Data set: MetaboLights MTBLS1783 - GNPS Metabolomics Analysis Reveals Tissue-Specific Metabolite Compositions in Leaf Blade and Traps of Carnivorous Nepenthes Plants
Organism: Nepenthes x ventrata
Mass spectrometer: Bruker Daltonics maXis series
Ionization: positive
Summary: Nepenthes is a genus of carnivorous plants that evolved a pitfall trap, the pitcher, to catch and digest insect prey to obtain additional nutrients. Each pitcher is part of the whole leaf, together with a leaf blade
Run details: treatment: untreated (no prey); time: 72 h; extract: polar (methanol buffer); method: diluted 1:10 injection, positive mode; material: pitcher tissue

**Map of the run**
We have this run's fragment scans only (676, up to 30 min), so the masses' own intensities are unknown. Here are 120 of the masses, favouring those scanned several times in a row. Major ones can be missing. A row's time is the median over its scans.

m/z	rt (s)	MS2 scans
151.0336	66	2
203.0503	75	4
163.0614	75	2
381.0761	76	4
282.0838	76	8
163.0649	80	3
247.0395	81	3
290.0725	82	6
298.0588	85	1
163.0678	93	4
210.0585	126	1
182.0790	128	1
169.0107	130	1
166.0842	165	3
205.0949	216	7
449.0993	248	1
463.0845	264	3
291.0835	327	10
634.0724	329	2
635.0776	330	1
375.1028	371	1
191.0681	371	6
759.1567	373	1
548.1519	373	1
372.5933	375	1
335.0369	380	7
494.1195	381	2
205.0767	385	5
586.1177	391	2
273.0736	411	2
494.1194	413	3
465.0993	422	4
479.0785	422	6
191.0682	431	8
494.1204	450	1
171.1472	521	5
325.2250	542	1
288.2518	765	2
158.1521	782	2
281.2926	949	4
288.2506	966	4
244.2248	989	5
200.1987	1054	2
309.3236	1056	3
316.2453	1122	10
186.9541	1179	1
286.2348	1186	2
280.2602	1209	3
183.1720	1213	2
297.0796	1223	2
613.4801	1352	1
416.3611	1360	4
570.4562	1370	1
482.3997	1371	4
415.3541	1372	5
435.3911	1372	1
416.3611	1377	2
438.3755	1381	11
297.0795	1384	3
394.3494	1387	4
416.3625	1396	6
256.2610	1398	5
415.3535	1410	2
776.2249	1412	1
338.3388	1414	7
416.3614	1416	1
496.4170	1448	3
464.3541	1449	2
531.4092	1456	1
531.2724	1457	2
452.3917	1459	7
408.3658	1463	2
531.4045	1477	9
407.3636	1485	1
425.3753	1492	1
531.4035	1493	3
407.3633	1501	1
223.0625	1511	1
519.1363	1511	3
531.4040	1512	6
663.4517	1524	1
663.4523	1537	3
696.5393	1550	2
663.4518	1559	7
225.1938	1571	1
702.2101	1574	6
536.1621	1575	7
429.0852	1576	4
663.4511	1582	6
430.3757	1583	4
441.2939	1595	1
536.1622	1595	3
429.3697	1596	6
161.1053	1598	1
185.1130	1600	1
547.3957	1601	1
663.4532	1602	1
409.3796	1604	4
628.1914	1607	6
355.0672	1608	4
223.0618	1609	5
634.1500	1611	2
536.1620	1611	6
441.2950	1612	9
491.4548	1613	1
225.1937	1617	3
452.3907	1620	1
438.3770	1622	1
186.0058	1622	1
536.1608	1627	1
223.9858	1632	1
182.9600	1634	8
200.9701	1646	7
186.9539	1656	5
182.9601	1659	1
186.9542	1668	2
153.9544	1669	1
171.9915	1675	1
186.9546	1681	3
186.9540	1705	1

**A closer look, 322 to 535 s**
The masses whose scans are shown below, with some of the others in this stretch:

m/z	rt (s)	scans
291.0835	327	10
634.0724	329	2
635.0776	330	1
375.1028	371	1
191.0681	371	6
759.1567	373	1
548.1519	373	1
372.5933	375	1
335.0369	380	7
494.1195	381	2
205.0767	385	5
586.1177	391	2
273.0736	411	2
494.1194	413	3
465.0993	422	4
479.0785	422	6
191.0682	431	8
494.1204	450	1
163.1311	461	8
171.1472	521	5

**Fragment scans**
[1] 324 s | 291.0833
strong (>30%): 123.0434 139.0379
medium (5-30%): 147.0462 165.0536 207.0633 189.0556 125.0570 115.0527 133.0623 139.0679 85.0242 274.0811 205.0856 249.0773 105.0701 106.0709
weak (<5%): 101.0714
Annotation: [M+H]+ of C15H14O6, probably epicatechin, Oc1cc(O)c2c(c1)OC(c1ccc(O)c(O)c1)C(O)C2. Estimated probability 0.80. Class: Flavonoids.
Ranked candidates for C15H14O6 [M+H]+: epicatechin, Oc1cc(O)c2c(c1)OC(c1ccc(O)c(O)c1)C(O)C2 0.80; not listed 0.20
Annotated peaks: 207.0633 C11H11O4+ (loss of C4H4O2); 205.0856 C12H13O3+ (loss of C3H2O3); 189.0556 C11H9O3+ (loss of C4H6O3); 165.0536 C9H9O3+ (loss of C6H6O3); 139.0379 C7H7O3+ (loss of C8H8O3); 123.0434 C7H7O2+ (loss of C8H8O4); 115.0527 C9H7+ (loss of C6H8O6); 105.0701 C8H9+ (loss of C7H6O6)

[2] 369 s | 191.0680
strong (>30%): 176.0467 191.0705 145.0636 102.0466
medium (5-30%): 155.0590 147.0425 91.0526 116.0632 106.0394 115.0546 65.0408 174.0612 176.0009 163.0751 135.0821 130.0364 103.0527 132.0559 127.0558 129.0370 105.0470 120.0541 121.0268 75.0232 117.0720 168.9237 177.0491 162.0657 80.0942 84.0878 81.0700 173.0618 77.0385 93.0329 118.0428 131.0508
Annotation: Composition C11H11O3+; not identified further. This scan alone may not settle the call.

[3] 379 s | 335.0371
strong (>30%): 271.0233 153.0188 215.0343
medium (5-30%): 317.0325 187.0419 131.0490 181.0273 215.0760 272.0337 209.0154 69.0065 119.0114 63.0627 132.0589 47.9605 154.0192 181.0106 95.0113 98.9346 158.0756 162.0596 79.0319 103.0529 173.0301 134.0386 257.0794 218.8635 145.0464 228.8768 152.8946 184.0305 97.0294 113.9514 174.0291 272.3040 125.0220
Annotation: Best ion formula, uncertain: C15H11O9+. Estimated probability 0.71.
Annotated peaks: 215.0343 C12H7O4+ (loss of C3H4O5); 153.0188 C7H5O4+ (loss of C8H6O5); 131.0490 C9H7O+; 125.0220 C6H5O3+; 103.0529 C8H7+; 97.0294 C5H5O2+; 95.0113 C5H3O2+

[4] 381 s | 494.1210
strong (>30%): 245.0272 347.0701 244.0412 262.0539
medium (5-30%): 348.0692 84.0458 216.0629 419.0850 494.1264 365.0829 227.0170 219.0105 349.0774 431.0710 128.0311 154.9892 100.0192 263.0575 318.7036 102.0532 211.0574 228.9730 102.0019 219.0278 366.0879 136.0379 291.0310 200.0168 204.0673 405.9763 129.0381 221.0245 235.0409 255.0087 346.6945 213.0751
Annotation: Ion C21H24N3O9S+, likely [M+H]+ of C21H23N3O9S; structure open. Estimated probability 0.77. Class: Carboxylic acids and derivatives.
Ranked candidates for C21H23N3O9S [M+H]+: CC1=C(SCC(NC(=O)CCC(N)C(=O)O)C(=O)NCC(=O)O)C(=O)c2c(O)cccc2C1=O 0.50; not listed 0.50
Annotated peaks: 494.1264 C21H24N3O9S+ precursor; 347.0701 C16H15N2O5S+ (loss of C5H9NO4); 291.0310 C14H11O5S+; 235.0409 C12H11O3S+; 219.0105 C11H7O3S+; 213.0751 C10H13O5+; 211.0574 C14H11S+; 204.0673 C8H14NO3S+; 200.0168 C11H6NOS+; 136.0379 C7H6NO2+

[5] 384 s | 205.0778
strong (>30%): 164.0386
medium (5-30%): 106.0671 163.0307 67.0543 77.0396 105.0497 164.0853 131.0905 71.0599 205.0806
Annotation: Best ion formula, uncertain: C11H13N2S+. This scan alone may not settle the call. Some main peaks are unassigned, so the spectrum may be mixed.

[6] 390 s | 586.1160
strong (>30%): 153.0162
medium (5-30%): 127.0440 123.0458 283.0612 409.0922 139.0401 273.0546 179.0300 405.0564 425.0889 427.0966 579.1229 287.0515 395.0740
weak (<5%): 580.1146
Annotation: Best ion formula, uncertain: C24H28NO14S+. This scan alone may not settle the call. Some main peaks are unassigned, so the spectrum may be mixed.

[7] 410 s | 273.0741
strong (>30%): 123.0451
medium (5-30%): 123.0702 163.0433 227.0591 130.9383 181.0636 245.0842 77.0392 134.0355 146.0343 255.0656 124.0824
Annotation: Composition C15H13O5+; not identified further. This scan alone may not settle the call.

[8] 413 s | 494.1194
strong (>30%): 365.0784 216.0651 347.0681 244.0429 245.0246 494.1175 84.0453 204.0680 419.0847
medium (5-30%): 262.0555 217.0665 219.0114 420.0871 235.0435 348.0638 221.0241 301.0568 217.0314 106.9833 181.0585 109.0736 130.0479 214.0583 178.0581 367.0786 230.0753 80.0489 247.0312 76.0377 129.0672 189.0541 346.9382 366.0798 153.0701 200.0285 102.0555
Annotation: Best ion formula, uncertain: C21H24N3O9S+. Estimated probability 0.55.
Ranked candidates for C21H23N3O9S [M+H]+: CC1=C(SCC(NC(=O)CCC(N)C(=O)O)C(=O)NCC(=O)O)C(=O)c2c(O)cccc2C1=O 0.12; not listed 0.88
Annotated peaks: 494.1175 C21H24N3O9S+ precursor; 420.0871 C18H18N3O7S+ (loss of C3H6O2); 365.0784 C16H17N2O6S+ (loss of C5H7NO3); 348.0638 C15H14N3O5S+ (loss of C6H10O4); 262.0555 C9H12NO8+; 214.0583 C8H10N2O5+•; 204.0680 C8H14NO3S+; 189.0541 C11H9O3+; 102.0555 C4H8NO2+; 84.0453 C4H6NO+; 80.0489 C5H6N+

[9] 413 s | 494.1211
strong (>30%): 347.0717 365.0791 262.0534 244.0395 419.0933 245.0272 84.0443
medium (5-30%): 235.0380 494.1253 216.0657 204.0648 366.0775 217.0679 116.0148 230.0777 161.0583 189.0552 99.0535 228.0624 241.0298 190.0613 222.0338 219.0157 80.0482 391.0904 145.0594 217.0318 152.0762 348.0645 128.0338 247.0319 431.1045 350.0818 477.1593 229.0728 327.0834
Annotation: Best ion formula, uncertain: C21H24N3O9S+. Estimated probability 0.55.
Ranked candidates for C21H23N3O9S [M+H]+: CC1=C(SCC(NC(=O)CCC(N)C(=O)O)C(=O)NCC(=O)O)C(=O)c2c(O)cccc2C1=O 0.12; not listed 0.88
Annotated peaks: 494.1253 C21H24N3O9S+ precursor; 431.1045 C20H19N2O9+ (loss of CH5NS); 419.0933 C18H17N3O9+•; 391.0904 C21H15N2O6+; 365.0791 C16H17N2O6S+ (loss of C5H7NO3); 348.0645 C15H14N3O5S+ (loss of C6H10O4); 230.0777 C8H12N3O5+; 229.0728 C7H17O6S+; 219.0157 C4H11O8S+; 217.0679 C13H13OS+; 217.0318 C12H9O2S+; 204.0648 C11H10NO3+; 190.0613 C9H8N3O2+; 189.0552 C11H9O3+; 145.0594 C5H9N2O3+; 128.0338 C5H6NO3+; 84.0443 C4H6NO+; 80.0482 C5H6N+

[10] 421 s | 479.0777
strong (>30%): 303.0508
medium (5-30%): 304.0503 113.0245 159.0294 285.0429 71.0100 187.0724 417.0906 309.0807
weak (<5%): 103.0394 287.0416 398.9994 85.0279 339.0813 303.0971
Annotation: Likely Quercetin-3-O-glucuronide, O=C(O)C1OC(Oc2c(-c3ccc(O)c(O)c3)oc3cc(O)cc(O)c3c2=O)C(O)C(O)C1O or a close isomer (C21H18O13, [M+H]+). Estimated probability 0.82. Class: Flavonoids.
Annotated peaks: 303.0508 C15H11O7+ (loss of C6H8O6); 159.0294 C6H7O5+; 103.0394 C4H7O3+; 85.0279 C4H5O2+

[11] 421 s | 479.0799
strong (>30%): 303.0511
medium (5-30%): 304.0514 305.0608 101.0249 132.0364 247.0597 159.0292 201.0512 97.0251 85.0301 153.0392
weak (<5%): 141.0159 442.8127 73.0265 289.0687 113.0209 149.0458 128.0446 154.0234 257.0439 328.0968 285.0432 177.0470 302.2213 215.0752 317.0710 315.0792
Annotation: Tentatively Quercetin-3-O-glucuronide, O=C(O)C1OC(Oc2c(-c3ccc(O)c(O)c3)oc3cc(O)cc(O)c3c2=O)C(O)C(O)C1O or a related isomer (C21H18O13, [M+H]+). Estimated probability 0.51. Class: Flavonoids. This scan alone may not settle the call.
Ranked candidates for C21H18O13 [M+H]+: Quercetin-3-O-glucuronide, O=C(O)C1OC(Oc2c(-c3ccc(O)c(O)c3)oc3cc(O)cc(O)c3c2=O)C(O)C(O)C1O 0.30; not listed 0.70
Annotated peaks: 303.0511 C15H11O7+ (loss of C6H8O6); 289.0687 C15H13O6+ (loss of C6H6O7); 247.0597 C13H11O5+; 159.0292 C6H7O5+; 153.0392 C4H9O6+

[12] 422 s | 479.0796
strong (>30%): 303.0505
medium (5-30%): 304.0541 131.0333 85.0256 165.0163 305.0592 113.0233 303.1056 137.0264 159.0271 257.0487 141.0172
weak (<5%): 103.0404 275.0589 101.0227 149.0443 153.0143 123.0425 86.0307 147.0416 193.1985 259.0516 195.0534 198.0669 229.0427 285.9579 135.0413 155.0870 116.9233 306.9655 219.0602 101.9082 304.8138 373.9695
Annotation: Tentatively Quercetin-3-O-glucuronide, O=C(O)C1OC(Oc2c(-c3ccc(O)c(O)c3)oc3cc(O)cc(O)c3c2=O)C(O)C(O)C1O or a related isomer (C21H18O13, [M+H]+). Estimated probability 0.57. Class: Flavonoids. This scan alone may not settle the call.
Annotated peaks: 303.0505 C15H11O7+ (loss of C6H8O6); 141.0172 C6H5O4+; 131.0333 C5H7O4+; 113.0233 C5H5O3+; 101.0227 C4H5O3+

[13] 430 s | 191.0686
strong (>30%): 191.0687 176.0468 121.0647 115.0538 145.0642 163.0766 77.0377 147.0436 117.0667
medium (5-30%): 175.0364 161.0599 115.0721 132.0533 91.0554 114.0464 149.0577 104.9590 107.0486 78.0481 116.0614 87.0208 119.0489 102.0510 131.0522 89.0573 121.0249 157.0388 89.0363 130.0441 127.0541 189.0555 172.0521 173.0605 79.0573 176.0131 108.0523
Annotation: Ion C11H11O3+, likely [M+H]+ of C11H10O3; structure open. This scan alone may not settle the call. Estimated probability 0.92.
Annotated peaks: 191.0687 C11H11O3+ precursor; 176.0468 C10H8O3+•; 173.0605 C11H9O2+ (loss of H2O); 172.0521 C11H8O2+•; 161.0599 C10H9O2+ (loss of CH2O); 147.0436 C9H7O2+ (loss of C2H4O); 145.0642 C10H9O+ (loss of CH2O2); 127.0541 C10H7+ (loss of CH2O2 + H2O); 121.0647 C8H9O+ (loss of C3H2O2); 119.0489 C8H7O+ (loss of C3H4O2); 116.0614 C9H8+•; 115.0538 C9H7+ (loss of C2H4O3); 114.0464 C9H6+•; 107.0486 C7H7O+ (loss of C4H4O2); 77.0377 C6H5+ (loss of C5H6O3)

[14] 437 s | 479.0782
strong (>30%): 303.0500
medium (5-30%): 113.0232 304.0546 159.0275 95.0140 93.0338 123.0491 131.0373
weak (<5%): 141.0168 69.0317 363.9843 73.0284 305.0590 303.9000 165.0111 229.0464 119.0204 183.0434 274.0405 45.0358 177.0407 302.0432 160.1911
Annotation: Likely Quercetin-3-O-glucuronide, O=C(O)C1OC(Oc2c(-c3ccc(O)c(O)c3)oc3cc(O)cc(O)c3c2=O)C(O)C(O)C1O or a close isomer (C21H18O13, [M+H]+). Estimated probability 0.82. Class: Flavonoids.
Annotated peaks: 303.0500 C15H11O7+ (loss of C6H8O6); 159.0275 C6H7O5+; 141.0168 C6H5O4+; 113.0232 C5H5O3+; 93.0338 C6H5O+; 73.0284 C3H5O2+

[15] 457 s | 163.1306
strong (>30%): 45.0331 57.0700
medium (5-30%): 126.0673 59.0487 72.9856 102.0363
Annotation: Fragments with one fitting formula: 59.0487 C3H7O+, 45.0331 C2H5O+.

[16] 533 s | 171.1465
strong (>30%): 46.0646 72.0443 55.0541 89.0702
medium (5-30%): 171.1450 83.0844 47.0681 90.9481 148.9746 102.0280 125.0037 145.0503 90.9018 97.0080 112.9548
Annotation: Fragments with one fitting formula: 89.0702 C3H9N2O+, 83.0844 C6H11+, 46.0646 C2H8N+.

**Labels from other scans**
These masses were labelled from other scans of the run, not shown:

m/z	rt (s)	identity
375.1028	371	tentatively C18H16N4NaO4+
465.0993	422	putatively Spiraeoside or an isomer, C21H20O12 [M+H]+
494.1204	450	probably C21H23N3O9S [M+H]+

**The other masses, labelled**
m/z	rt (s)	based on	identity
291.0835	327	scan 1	likely epicatechin, C15H14O6 [M+H]+
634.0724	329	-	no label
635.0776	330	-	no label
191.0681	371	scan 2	probably C11H11O3+
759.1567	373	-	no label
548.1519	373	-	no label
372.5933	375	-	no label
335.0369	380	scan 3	tentatively C15H11O9+
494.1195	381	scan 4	probably C21H23N3O9S [M+H]+
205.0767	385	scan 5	tentatively C11H13N2S+ (the spectrum may be mixed)
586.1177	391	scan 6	tentatively C24H28NO14S+ (the spectrum may be mixed)
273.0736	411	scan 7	probably C15H13O5+
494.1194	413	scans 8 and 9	tentatively C21H24N3O9S+
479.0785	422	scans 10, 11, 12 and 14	likely Quercetin-3-O-glucuronide or an isomer, C21H18O13 [M+H]+
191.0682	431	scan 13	probably C11H10O3 [M+H]+
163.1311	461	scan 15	no label
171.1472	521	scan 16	no label